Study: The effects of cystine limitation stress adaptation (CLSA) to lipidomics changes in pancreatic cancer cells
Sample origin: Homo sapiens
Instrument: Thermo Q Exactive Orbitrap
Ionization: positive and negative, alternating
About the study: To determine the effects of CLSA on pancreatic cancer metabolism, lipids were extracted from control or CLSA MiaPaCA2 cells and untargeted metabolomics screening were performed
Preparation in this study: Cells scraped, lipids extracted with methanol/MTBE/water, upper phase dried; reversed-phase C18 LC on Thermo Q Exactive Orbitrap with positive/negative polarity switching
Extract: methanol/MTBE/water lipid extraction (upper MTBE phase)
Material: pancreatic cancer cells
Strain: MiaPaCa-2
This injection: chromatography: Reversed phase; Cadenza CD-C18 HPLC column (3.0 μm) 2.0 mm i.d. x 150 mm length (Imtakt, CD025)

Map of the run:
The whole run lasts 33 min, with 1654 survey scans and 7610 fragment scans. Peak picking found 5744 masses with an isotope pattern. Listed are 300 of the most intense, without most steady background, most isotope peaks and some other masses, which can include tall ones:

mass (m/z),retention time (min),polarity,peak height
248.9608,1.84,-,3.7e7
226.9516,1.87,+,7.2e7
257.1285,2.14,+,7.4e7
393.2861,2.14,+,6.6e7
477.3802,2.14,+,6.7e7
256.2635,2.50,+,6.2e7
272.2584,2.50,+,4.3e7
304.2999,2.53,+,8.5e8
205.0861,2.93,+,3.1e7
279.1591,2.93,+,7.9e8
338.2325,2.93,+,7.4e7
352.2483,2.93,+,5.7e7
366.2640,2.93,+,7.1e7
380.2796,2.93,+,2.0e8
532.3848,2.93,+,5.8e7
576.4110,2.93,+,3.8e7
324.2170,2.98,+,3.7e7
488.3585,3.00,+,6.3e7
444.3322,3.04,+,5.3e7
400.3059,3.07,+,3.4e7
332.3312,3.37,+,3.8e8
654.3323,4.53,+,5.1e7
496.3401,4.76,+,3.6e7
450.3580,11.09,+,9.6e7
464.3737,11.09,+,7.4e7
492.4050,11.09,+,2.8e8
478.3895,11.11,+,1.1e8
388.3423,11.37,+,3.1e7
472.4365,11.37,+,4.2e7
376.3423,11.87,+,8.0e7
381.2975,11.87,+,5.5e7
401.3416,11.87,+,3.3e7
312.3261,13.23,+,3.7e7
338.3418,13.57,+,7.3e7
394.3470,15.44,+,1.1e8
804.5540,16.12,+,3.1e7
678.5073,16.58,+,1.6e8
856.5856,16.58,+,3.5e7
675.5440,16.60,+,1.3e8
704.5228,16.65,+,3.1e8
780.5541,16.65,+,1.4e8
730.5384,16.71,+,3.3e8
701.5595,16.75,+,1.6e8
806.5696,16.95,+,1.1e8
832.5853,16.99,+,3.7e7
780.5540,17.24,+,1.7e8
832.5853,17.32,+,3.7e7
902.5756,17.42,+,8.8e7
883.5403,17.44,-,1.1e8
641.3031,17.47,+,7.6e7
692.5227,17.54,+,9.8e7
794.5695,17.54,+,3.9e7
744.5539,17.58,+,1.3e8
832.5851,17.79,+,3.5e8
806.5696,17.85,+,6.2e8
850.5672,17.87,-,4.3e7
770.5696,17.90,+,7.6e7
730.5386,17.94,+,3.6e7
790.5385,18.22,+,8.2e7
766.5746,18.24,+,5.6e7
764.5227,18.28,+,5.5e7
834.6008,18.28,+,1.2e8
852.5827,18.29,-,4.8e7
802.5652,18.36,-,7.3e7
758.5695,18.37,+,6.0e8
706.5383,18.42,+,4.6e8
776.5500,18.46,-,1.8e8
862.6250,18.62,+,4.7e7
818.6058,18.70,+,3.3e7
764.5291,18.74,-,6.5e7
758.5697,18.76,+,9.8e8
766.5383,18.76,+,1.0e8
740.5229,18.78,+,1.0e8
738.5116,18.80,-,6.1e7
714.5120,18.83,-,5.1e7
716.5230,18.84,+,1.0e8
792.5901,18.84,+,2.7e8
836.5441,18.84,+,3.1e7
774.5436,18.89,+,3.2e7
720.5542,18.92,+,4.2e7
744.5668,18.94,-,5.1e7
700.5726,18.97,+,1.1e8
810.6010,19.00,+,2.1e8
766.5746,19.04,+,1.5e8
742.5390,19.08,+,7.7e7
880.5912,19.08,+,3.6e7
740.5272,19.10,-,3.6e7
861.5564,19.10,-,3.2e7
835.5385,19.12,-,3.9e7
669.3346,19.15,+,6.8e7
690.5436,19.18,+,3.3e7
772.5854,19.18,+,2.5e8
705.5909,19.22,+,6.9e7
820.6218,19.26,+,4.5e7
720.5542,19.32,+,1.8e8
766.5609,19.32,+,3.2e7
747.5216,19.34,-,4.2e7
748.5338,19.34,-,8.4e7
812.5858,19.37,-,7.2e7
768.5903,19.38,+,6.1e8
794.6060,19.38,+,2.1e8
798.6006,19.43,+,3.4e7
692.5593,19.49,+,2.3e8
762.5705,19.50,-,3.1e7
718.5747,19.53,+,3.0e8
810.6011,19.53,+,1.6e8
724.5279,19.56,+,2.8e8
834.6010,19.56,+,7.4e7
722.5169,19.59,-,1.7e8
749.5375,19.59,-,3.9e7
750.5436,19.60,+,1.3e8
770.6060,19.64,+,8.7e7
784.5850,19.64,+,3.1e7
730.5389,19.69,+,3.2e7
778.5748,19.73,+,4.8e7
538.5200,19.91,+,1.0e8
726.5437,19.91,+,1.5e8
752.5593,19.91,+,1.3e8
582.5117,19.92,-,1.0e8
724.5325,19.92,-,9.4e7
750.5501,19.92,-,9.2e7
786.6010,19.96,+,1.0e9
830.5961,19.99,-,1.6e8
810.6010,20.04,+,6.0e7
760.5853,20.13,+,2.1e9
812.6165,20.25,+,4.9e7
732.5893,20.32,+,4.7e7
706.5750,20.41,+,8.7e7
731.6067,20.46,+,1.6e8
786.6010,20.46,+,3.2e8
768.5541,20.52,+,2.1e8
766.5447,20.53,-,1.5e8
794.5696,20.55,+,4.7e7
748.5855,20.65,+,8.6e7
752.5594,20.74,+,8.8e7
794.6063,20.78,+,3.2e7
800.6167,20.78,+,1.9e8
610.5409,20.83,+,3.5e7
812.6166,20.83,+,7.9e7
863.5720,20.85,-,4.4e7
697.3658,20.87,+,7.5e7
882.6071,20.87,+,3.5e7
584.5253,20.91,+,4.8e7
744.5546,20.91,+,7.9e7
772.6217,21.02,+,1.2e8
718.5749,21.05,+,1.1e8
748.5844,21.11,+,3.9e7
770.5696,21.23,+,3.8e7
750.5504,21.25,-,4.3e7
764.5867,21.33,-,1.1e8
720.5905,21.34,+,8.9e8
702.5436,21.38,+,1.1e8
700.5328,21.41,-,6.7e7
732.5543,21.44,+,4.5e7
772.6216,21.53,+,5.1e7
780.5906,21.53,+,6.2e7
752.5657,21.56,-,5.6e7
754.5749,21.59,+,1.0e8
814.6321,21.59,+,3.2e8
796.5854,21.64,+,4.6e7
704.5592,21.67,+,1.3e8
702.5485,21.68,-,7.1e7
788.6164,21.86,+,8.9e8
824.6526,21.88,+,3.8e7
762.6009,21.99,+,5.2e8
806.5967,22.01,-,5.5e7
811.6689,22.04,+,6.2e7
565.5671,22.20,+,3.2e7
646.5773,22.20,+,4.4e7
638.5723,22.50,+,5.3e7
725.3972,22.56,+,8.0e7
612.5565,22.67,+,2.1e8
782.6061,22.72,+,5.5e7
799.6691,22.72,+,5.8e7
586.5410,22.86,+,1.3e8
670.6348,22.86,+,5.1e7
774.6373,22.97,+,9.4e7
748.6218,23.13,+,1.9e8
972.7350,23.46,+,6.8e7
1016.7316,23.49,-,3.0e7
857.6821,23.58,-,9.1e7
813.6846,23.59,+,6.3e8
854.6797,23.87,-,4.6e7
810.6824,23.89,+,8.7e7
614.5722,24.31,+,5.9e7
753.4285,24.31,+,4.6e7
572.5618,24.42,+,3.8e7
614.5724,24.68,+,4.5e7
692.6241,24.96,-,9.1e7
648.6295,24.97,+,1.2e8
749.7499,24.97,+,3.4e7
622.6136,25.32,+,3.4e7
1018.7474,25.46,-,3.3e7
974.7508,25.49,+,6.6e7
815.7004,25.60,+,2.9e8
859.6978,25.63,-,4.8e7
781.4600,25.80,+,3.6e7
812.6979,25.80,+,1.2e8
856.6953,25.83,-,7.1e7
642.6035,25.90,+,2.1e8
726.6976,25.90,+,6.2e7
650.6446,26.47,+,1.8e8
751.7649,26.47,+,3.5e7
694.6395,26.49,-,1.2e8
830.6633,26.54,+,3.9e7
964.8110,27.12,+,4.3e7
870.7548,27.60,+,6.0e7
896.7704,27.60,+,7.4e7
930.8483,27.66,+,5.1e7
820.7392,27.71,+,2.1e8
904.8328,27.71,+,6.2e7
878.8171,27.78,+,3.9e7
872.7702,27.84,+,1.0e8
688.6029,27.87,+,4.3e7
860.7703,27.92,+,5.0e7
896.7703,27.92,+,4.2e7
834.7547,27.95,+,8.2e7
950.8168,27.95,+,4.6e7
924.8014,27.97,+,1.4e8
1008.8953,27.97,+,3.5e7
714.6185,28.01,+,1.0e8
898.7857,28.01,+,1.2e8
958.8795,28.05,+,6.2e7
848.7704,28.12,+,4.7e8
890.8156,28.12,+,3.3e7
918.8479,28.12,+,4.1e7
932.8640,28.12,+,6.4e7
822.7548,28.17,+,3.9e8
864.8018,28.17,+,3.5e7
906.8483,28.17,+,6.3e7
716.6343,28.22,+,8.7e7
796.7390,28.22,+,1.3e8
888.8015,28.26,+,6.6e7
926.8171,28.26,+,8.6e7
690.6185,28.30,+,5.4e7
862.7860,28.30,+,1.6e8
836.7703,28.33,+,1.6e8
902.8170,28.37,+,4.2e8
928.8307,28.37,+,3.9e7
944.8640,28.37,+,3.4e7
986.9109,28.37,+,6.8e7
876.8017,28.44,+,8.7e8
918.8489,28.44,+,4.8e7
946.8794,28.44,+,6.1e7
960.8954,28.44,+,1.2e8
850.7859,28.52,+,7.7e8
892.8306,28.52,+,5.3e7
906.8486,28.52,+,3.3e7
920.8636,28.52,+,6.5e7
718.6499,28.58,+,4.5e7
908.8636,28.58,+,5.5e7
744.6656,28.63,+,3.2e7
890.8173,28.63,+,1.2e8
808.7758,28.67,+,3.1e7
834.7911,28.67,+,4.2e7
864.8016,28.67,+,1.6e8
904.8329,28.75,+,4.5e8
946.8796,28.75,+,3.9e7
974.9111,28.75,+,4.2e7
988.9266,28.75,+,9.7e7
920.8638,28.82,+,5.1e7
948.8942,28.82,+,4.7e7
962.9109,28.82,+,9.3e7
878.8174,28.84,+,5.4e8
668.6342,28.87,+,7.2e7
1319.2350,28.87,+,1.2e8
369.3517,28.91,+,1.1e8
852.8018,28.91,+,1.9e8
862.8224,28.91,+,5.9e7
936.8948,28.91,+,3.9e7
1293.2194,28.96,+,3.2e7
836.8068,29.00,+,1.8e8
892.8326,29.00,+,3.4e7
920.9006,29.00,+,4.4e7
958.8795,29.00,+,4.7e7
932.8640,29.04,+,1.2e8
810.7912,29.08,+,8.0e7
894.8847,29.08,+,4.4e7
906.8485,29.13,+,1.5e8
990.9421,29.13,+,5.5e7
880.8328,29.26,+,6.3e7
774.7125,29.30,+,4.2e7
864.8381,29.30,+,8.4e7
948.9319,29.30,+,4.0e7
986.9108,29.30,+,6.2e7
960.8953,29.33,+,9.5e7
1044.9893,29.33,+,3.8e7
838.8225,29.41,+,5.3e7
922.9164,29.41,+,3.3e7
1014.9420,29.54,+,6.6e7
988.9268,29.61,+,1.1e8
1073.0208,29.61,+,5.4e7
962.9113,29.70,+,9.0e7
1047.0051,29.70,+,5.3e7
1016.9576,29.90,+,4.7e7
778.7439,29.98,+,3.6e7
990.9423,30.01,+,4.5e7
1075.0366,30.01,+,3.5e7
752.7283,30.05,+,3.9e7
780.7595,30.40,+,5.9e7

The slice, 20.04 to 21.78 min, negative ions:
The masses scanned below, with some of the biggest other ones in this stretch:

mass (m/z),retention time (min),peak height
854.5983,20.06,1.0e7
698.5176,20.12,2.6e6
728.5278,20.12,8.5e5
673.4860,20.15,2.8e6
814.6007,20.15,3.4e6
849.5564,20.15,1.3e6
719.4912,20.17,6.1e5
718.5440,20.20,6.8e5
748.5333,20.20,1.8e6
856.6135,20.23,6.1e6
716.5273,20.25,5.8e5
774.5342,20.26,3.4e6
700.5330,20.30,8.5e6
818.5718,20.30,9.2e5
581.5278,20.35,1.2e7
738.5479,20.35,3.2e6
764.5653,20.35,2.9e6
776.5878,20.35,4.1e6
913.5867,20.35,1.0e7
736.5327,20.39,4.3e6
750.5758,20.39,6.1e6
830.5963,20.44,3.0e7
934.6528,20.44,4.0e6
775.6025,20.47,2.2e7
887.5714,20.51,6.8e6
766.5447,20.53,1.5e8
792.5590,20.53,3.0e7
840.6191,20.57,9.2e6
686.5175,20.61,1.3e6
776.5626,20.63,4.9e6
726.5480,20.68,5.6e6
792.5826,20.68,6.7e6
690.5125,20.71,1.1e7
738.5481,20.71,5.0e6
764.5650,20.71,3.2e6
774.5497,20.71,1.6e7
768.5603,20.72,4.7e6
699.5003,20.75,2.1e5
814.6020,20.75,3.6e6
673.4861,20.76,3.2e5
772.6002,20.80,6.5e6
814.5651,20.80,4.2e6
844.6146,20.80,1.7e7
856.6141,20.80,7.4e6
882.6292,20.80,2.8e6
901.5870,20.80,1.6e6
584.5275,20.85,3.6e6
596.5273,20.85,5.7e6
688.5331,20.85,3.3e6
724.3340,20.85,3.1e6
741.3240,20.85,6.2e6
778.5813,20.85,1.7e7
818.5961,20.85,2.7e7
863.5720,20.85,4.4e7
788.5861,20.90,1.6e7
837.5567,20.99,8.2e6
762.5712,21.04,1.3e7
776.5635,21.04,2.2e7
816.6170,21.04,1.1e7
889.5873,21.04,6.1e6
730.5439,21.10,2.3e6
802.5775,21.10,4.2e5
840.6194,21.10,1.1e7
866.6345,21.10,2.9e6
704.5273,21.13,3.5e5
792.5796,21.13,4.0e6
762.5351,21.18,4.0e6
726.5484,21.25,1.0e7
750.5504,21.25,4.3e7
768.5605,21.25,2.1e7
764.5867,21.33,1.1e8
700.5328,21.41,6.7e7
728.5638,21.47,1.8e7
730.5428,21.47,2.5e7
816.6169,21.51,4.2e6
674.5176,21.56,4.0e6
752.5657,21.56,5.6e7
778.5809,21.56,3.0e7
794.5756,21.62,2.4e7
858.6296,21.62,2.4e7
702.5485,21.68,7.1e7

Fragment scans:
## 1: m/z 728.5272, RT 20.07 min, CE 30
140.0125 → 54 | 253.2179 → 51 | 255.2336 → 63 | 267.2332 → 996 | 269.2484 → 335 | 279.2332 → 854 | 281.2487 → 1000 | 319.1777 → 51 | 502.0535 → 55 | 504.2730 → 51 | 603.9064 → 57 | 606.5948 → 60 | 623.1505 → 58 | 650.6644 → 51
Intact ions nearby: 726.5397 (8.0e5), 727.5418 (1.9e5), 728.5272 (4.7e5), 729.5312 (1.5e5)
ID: Level 3: PE 35:2 | C40H76NO8P | [M-H]-.
Fragment ions: 140.0125 C2H7NO4P-; 253.2179 C16H29O2-; 255.2336 C16H31O2-; 267.2332 C17H31O2-; 269.2484 C17H33O2-; 279.2332 C18H31O2-; 281.2487 C18H33O2-; 504.2730 C24H43NO8P-

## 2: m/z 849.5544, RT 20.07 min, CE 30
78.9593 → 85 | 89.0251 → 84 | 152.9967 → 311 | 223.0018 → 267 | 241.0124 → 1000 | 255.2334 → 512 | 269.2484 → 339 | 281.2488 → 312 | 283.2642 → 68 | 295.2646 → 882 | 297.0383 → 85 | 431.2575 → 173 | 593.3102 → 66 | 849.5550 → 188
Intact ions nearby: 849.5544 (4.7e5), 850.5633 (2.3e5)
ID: Fragments are those of a phosphatidylinositol. Mass fits PI 35:1, C44H83O13P, as [M-H]-.
Fragment ions: 78.9593 O3P-; 89.0251 C3H5O3-; 152.9967 C3H6O5P-; 223.0018 C6H8O7P-; 241.0124 C6H10O8P-; 255.2334 C16H31O2-; 269.2484 C17H33O2-; 281.2488 C18H33O2-; 283.2642 C18H35O2-; 295.2646 C19H35O2-; 297.0383 C9H14O9P-; 431.2575 C22H40O6P-; 593.3102 C28H50O11P-; 849.5550 precursor

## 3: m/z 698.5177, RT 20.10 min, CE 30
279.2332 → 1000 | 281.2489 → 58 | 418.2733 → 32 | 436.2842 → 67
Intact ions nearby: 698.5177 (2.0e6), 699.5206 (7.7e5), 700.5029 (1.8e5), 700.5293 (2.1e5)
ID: C39H73NO7P-; most likely C39H74NO7P as [M-H]-. No structure assigned. Likely class: Glycerophospholipids.
Fragment ions: 279.2332 C18H31O2-; 281.2489 C18H33O2-; 436.2842 C21H43NO6P-

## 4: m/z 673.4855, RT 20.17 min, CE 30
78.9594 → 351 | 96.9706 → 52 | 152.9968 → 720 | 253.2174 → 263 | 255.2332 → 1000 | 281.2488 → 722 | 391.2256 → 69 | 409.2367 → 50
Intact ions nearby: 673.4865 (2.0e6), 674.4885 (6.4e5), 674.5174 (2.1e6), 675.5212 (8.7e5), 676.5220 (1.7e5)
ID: phosphatidic acid; PA 16:0_18:1; C37H71O8P; [M-H]-.
Fragment ions: 78.9594 O3P-; 96.9706 H2O4P-; 152.9968 C3H6O5P-; 253.2174 C16H29O2-; 255.2332 C16H31O2-; 281.2488 C18H33O2-; 391.2256 C19H36O6P-; 409.2367 C19H38O7P-

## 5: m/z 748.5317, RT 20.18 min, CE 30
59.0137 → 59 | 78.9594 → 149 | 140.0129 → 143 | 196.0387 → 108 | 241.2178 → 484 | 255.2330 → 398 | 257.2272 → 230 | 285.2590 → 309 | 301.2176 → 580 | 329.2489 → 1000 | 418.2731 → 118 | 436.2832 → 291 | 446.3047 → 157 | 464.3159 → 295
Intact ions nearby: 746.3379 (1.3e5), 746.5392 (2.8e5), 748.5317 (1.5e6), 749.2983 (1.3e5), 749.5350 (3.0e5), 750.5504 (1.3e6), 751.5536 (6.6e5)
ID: C43H75NO7P-; most likely C43H76NO7P as [M-H]-. No structure assigned.
Fragment ions: 59.0137 C2H3O2-; 78.9594 O3P-; 140.0129 C2H7NO4P-; 196.0387 C5H11NO5P-; 241.2178 C15H29O2-; 255.2330 C16H31O2-; 257.2272 C19H29-; 285.2590 C21H33-; 301.2176 C20H29O2-; 329.2489 C22H33O2-; 418.2731 C21H41NO5P-; 436.2832 C21H43NO6P-; 446.3047 C23H45NO5P-; 464.3159 C23H47NO6P-

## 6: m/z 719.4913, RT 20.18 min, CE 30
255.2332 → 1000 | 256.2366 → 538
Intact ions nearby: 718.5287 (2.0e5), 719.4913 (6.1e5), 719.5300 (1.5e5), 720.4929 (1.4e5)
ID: Comes out with scan 4, and the two masses fit one molecule, C37H71O8P, as [M-H]- there and [M+HCOO]- here. So this ion is probably C38H72O10P-.
Fragment ions: 255.2332 C16H31O2-

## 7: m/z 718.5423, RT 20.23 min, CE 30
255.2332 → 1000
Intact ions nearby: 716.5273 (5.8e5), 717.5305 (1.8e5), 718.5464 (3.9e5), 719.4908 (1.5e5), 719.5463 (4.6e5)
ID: No formula scored well. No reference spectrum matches.

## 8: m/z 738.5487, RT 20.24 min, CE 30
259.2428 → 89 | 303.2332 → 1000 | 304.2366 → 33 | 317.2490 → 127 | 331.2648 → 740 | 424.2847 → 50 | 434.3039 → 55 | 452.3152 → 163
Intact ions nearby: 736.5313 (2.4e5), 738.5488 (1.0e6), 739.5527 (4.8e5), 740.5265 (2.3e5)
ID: No formula scored well. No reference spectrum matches. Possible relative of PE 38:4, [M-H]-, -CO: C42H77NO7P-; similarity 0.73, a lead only.

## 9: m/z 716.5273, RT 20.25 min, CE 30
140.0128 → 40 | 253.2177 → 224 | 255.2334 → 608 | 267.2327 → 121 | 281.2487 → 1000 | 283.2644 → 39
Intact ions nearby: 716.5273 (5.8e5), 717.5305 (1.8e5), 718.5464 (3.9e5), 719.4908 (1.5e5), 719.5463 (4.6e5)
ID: Fragments are those of a phosphatidylethanolamine. Mass fits PE 16:0_18:1, C39H76NO8P, as [M-H]-.
Fragment ions: 253.2177 C16H29O2-; 255.2334 C16H31O2-; 267.2327 C17H31O2-; 281.2487 C18H33O2-

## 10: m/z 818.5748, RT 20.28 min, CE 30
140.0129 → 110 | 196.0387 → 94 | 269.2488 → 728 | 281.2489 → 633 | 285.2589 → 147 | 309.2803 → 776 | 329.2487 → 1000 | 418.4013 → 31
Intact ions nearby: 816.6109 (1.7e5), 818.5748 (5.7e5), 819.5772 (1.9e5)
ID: Fragments are those of a phosphatidylethanolamine. Mass fits PE 20:1_22:5, C47H82NO8P, as [M-H]-.
Fragment ions: 140.0129 C2H7NO4P-; 196.0387 C5H11NO5P-; 269.2488 C17H33O2-; 281.2489 C18H33O2-; 285.2589 C21H33-; 309.2803 C20H37O2-; 329.2487 C22H33O2-

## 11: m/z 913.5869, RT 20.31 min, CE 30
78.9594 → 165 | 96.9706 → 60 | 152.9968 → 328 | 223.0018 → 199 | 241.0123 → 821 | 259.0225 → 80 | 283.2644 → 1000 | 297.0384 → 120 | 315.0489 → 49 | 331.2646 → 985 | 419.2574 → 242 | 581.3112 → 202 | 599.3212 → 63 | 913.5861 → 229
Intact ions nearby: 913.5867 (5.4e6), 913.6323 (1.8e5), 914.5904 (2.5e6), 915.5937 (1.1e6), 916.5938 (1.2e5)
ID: [M-H]- of PI 18:0_22:4, C49H87O13P (rule-based lipid annotation).
Fragment ions: 78.9594 O3P-; 96.9706 H2O4P-; 152.9968 C3H6O5P-; 223.0018 C6H8O7P-; 241.0123 C6H10O8P-; 259.0225 C6H12O9P-; 283.2644 C18H35O2-; 297.0384 C9H14O9P-; 315.0489 C9H16O10P-; 331.2646 C22H35O2-; 419.2574 C21H40O6P-; 581.3112 C27H50O11P-; 599.3212 C27H52O12P-; 913.5861 precursor

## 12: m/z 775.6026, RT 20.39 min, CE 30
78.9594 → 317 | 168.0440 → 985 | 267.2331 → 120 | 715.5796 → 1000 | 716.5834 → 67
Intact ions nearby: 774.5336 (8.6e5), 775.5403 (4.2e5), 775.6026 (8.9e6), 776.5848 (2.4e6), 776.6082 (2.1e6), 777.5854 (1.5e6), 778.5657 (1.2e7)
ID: [M+HCOO]- of SM 36:1;O2, C41H83N2O6P.
Fragment ions: 78.9594 O3P-; 168.0440 C4H11NO4P-; 267.2331 C17H31O2-; 715.5796 C40H80N2O6P-

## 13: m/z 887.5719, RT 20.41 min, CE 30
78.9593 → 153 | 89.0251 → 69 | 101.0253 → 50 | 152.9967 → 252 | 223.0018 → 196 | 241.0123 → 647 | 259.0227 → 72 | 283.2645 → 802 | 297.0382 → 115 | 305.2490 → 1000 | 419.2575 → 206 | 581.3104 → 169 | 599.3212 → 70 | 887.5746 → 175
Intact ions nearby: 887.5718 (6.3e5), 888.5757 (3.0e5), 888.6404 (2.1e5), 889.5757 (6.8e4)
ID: C47H84O13P-; most likely C47H85O13P as [M-H]-. No structure assigned. Likely class: Glycerophospholipids.
Fragment ions: 78.9593 O3P-; 89.0251 C3H5O3-; 101.0253 C4H5O3-; 152.9967 C3H6O5P-; 223.0018 C6H8O7P-; 241.0123 C6H10O8P-; 259.0227 C6H12O9P-; 283.2645 C18H35O2-; 297.0382 C9H14O9P-; 305.2490 C20H33O2-; 419.2575 C21H40O6P-; 581.3104 C27H50O11P-; 599.3212 C27H52O12P-; 887.5746 precursor

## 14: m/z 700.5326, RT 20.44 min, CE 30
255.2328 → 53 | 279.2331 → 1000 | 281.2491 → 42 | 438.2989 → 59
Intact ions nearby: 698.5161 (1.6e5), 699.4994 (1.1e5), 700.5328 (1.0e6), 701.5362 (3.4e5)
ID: C39H75NO7P-; most likely C39H76NO7P as [M-H]-. No structure assigned.
Fragment ions: 255.2328 C16H31O2-; 279.2331 C18H31O2-; 281.2491 C18H33O2-; 438.2989 C21H45NO6P-

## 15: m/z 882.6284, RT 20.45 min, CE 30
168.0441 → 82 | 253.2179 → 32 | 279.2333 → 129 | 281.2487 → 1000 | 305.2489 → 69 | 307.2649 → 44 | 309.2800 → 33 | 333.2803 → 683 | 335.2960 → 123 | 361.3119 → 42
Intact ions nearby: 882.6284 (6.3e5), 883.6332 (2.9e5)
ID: C49H89NO10P-; most likely C48H88NO8P as [M+HCOO]-. No structure assigned.
Fragment ions: 168.0441 C4H11NO4P-; 279.2333 C18H31O2-; 281.2487 C18H33O2-; 305.2489 C20H33O2-; 307.2649 C20H35O2-; 333.2803 C22H37O2-; 335.2960 C22H39O2-; 361.3119 C24H41O2-

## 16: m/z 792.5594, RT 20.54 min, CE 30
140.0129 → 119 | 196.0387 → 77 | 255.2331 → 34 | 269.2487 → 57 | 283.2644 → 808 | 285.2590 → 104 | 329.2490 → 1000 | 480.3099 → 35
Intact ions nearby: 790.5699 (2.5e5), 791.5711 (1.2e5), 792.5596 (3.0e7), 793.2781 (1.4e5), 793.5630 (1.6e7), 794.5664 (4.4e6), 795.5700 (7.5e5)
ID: PE 18:0_22:5, C45H80NO8P, [M-H]-; phosphatidylethanolamine by its class-specific fragments.
Fragment ions: 140.0129 C2H7NO4P-; 196.0387 C5H11NO5P-; 269.2487 C17H33O2-; 283.2644 C18H35O2-; 285.2590 C21H33-; 329.2490 C22H33O2-

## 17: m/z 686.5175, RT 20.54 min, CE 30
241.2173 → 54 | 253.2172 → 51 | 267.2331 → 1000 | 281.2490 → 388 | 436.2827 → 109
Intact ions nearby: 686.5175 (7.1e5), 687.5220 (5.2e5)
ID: C38H73NO7P-; most likely C38H74NO7P as [M-H]-. No structure assigned. Likely class: Glycerophospholipids.
Fragment ions: 241.2173 C15H29O2-; 253.2172 C16H29O2-; 267.2331 C17H31O2-; 281.2490 C18H33O2-; 436.2827 C21H43NO6P-

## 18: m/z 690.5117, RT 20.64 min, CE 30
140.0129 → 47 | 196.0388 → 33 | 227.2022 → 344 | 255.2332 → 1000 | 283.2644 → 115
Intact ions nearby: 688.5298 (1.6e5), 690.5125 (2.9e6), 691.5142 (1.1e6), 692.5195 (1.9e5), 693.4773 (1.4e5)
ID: [M-H]- of PE 16:0_16:0, C37H74NO8P (rule-based lipid annotation).
Fragment ions: 140.0129 C2H7NO4P-; 227.2022 C14H27O2-; 255.2332 C16H31O2-; 283.2644 C18H35O2-

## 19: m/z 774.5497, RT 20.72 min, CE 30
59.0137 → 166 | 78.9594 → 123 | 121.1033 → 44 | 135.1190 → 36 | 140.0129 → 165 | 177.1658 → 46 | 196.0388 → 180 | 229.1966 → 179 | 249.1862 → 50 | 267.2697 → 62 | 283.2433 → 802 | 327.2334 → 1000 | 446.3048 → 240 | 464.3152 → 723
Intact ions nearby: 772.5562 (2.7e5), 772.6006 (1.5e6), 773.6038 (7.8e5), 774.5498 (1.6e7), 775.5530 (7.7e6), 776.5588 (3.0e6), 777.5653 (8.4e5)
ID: C45H77NO7P-; most likely C45H78NO7P as [M-H]-. No structure assigned.
Fragment ions: 59.0137 C2H3O2-; 78.9594 O3P-; 121.1033 C9H13-; 140.0129 C2H7NO4P-; 177.1658 C13H21-; 196.0388 C5H11NO5P-; 229.1966 C17H25-; 249.1862 C16H25O2-; 267.2697 C18H35O-; 283.2433 C21H31-; 327.2334 C22H31O2-; 446.3048 C23H45NO5P-; 464.3152 C23H47NO6P-

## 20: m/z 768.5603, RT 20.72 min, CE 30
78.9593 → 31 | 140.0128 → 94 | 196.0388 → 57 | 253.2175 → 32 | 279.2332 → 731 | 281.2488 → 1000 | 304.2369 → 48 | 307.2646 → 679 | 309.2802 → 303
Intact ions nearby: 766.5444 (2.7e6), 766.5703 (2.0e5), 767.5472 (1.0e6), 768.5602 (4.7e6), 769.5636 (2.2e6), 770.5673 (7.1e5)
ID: C43H79NO8P-; most likely C43H80NO8P as [M-H]-. No structure assigned.
Fragment ions: 140.0128 C2H7NO4P-; 196.0388 C5H11NO5P-; 279.2332 C18H31O2-; 281.2488 C18H33O2-; 307.2646 C20H35O2-; 309.2802 C20H37O2-

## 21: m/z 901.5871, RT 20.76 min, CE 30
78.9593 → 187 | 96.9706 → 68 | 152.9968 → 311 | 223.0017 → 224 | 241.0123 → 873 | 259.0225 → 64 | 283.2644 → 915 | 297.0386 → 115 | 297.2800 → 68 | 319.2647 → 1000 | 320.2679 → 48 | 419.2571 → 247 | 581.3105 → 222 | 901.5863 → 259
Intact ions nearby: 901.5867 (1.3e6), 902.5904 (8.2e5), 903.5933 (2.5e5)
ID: C48H86O13P-; most likely C48H87O13P as [M-H]-. No structure assigned.
Fragment ions: 78.9593 O3P-; 96.9706 H2O4P-; 152.9968 C3H6O5P-; 223.0017 C6H8O7P-; 241.0123 C6H10O8P-; 259.0225 C6H12O9P-; 283.2644 C18H35O2-; 297.0386 C9H14O9P-; 297.2800 C19H37O2-; 319.2647 C21H35O2-; 419.2571 C21H40O6P-; 581.3105 C27H50O11P-; 901.5863 precursor

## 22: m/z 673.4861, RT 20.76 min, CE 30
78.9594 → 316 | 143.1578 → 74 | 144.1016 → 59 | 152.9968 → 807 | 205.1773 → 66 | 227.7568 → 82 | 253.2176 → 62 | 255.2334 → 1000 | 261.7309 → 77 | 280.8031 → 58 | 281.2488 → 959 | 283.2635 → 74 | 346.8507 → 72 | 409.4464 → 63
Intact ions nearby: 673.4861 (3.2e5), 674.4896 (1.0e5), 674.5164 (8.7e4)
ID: C37H70O8P-; most likely C37H71O8P as [M-H]-. No structure assigned.
Fragment ions: 78.9594 O3P-; 152.9968 C3H6O5P-; 253.2176 C16H29O2-; 255.2334 C16H31O2-; 281.2488 C18H33O2-; 283.2635 C18H35O2-

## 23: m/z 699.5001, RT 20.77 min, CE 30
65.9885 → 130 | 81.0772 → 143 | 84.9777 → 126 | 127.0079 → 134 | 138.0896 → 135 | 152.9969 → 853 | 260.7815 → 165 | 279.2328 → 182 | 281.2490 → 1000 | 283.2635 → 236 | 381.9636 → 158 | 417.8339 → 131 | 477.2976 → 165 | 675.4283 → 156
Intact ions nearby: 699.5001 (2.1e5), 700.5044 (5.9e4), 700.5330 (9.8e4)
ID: [M-H]- of PA 18:1_18:1, C39H73O8P (rule-based lipid annotation).
Fragment ions: 152.9969 C3H6O5P-; 279.2328 C18H31O2-; 281.2490 C18H33O2-; 283.2635 C18H35O2-; 477.2976 C24H46O7P-

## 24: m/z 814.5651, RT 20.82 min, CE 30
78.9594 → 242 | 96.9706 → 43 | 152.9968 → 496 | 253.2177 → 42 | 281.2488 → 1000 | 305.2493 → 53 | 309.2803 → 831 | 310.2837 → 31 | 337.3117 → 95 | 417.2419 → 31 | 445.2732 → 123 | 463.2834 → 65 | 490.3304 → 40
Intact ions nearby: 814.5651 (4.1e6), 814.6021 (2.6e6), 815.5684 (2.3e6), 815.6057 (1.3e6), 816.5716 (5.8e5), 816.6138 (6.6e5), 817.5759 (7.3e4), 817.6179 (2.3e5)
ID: Composition C44H81NO10P-; not identified further.
Fragment ions: 78.9594 O3P-; 96.9706 H2O4P-; 152.9968 C3H6O5P-; 253.2177 C16H29O2-; 281.2488 C18H33O2-; 305.2493 C20H33O2-; 309.2803 C20H37O2-; 337.3117 C22H41O2-; 463.2834 C23H44O7P-; 490.3304 C25H49NO6P-

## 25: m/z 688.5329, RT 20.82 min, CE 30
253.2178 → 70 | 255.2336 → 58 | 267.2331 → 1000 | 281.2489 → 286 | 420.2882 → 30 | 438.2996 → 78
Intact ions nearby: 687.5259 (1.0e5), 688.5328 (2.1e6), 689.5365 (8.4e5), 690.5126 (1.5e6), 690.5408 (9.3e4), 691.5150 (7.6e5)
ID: Level 4: C38H76NO7P | [M-H]-.
Fragment ions: 253.2178 C16H29O2-; 255.2336 C16H31O2-; 267.2331 C17H31O2-; 281.2489 C18H33O2-; 438.2996 C21H45NO6P-

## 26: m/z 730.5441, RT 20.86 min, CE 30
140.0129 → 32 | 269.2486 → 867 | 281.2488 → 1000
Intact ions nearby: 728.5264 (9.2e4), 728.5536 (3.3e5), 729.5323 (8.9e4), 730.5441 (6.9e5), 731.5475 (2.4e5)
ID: C40H77NO8P-; most likely C40H78NO8P as [M-H]-. No structure assigned.
Fragment ions: 269.2486 C17H33O2-; 281.2488 C18H33O2-

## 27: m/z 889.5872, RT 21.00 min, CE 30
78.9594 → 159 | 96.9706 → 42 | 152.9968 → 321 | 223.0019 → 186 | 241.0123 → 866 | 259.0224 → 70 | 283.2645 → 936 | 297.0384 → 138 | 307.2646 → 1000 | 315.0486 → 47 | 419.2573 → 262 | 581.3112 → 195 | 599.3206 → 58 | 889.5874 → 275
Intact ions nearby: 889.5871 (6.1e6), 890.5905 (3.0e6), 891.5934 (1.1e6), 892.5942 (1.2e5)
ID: C47H86O13P-; most likely C47H87O13P as [M-H]-. No structure assigned.
Fragment ions: 78.9594 O3P-; 96.9706 H2O4P-; 152.9968 C3H6O5P-; 223.0019 C6H8O7P-; 241.0123 C6H10O8P-; 259.0224 C6H12O9P-; 283.2645 C18H35O2-; 297.0384 C9H14O9P-; 307.2646 C20H35O2-; 315.0486 C9H16O10P-; 419.2573 C21H40O6P-; 581.3112 C27H50O11P-; 599.3206 C27H52O12P-; 889.5874 precursor

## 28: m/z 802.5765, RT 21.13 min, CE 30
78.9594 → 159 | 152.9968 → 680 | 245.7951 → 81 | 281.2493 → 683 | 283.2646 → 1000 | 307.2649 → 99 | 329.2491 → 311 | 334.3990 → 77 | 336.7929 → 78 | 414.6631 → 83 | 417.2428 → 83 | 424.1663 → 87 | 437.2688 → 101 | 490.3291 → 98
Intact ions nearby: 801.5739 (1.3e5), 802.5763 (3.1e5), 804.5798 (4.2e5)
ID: Best ion formula, uncertain: C47H81NO7P-. The call may need more than this one scan.
Fragment ions: 78.9594 O3P-; 152.9968 C3H6O5P-; 281.2493 C18H33O2-; 283.2646 C18H35O2-; 307.2649 C20H35O2-; 329.2491 C22H33O2-; 490.3291 C25H49NO6P-

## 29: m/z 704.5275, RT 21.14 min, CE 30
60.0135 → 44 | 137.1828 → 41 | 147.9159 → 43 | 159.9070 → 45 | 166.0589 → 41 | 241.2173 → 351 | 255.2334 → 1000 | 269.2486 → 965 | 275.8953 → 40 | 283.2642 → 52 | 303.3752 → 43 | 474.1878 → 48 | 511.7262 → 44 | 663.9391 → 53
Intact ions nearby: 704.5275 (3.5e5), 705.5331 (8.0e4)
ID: [M-H]- of PE 33:0, C38H76NO8P.
Fragment ions: 241.2173 C15H29O2-; 255.2334 C16H31O2-; 269.2486 C17H33O2-; 283.2642 C18H35O2-

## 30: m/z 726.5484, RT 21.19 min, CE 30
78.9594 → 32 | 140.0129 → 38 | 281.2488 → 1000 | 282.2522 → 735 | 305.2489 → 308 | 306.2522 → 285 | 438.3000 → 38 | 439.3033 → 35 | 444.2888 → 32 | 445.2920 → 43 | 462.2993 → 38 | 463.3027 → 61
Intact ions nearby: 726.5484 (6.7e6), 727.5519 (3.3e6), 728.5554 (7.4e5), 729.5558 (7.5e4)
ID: Probably PE O-36:3, C41H78NO7P, as [M-H]-.
Fragment ions: 281.2488 C18H33O2-; 305.2489 C20H33O2-

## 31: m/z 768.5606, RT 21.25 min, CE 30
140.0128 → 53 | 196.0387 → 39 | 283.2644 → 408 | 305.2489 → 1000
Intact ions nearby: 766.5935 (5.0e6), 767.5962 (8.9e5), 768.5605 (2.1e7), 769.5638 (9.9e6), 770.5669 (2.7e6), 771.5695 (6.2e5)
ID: C43H79NO8P-; most likely C43H80NO8P as [M-H]-. No structure assigned. Likely class: Glycerophospholipids.
Fragment ions: 140.0128 C2H7NO4P-; 283.2644 C18H35O2-; 305.2489 C20H33O2-

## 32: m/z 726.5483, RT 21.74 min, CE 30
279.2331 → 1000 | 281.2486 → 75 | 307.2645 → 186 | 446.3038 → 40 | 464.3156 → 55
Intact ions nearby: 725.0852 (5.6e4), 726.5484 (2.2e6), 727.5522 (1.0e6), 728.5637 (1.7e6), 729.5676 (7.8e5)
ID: C41H77NO7P-; most likely C41H78NO7P as [M-H]-. No structure assigned. Likely class: Glycerophospholipids.
Fragment ions: 279.2331 C18H31O2-; 281.2486 C18H33O2-; 307.2645 C20H35O2-; 446.3038 C23H45NO5P-; 464.3156 C23H47NO6P-

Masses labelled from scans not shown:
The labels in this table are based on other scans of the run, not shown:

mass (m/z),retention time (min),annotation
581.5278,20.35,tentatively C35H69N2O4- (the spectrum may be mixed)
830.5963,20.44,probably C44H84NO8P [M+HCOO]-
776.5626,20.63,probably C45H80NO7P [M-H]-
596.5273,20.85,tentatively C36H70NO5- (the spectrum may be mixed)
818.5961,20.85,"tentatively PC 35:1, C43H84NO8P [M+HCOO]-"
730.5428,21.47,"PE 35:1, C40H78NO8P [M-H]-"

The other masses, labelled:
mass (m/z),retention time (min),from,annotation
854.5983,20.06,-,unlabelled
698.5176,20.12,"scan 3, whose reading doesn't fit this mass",unlabelled
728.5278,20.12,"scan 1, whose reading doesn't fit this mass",unlabelled
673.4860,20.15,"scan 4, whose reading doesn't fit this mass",unlabelled
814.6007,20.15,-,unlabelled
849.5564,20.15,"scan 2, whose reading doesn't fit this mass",unlabelled
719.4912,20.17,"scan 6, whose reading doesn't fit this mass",unlabelled
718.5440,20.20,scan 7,unlabelled
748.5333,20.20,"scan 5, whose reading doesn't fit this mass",unlabelled
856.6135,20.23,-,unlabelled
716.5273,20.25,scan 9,"PE 16:0_18:1, C39H76NO8P [M-H]-"
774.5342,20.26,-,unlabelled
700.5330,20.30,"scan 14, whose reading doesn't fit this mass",unlabelled
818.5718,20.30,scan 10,"PE 20:1_22:5, C47H82NO8P [M-H]-"
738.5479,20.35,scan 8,unlabelled
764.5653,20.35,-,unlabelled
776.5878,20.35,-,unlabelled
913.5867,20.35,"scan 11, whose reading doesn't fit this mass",unlabelled
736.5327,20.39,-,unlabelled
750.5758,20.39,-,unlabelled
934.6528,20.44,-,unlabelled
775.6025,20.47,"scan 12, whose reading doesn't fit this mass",unlabelled
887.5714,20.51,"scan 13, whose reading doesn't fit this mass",unlabelled
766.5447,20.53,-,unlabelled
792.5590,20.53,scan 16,"PE 18:0_22:5, C45H80NO8P [M-H]-"
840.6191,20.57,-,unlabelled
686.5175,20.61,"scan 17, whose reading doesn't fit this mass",unlabelled
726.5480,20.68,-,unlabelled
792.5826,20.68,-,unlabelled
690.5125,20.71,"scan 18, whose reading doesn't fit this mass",unlabelled
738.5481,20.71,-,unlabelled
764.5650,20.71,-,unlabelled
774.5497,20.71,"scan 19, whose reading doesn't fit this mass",unlabelled
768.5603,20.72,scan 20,probably C43H80NO8P [M-H]-
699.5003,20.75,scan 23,"PA 18:1_18:1, C39H73O8P [M-H]-"
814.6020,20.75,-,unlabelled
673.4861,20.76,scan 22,probably C37H71O8P [M-H]-
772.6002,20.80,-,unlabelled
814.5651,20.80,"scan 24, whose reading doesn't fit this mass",unlabelled
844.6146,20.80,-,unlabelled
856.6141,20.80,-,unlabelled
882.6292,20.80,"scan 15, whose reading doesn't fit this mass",unlabelled
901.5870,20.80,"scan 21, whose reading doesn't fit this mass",unlabelled
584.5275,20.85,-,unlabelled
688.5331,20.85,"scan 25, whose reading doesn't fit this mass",unlabelled
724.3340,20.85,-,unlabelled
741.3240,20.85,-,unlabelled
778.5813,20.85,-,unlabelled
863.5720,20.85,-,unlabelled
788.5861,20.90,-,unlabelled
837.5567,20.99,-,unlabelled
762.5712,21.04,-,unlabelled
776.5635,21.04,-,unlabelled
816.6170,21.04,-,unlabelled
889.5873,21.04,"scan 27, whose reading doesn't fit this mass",unlabelled
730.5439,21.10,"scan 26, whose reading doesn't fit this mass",unlabelled
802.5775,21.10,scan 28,tentatively C47H81NO7P-
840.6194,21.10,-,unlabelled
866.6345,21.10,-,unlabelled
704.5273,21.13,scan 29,"PE 33:0, C38H76NO8P [M-H]-"
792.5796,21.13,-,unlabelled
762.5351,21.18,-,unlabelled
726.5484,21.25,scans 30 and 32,"likely PE O-36:3, C41H78NO7P [M-H]-"
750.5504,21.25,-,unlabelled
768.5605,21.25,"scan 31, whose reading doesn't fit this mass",unlabelled
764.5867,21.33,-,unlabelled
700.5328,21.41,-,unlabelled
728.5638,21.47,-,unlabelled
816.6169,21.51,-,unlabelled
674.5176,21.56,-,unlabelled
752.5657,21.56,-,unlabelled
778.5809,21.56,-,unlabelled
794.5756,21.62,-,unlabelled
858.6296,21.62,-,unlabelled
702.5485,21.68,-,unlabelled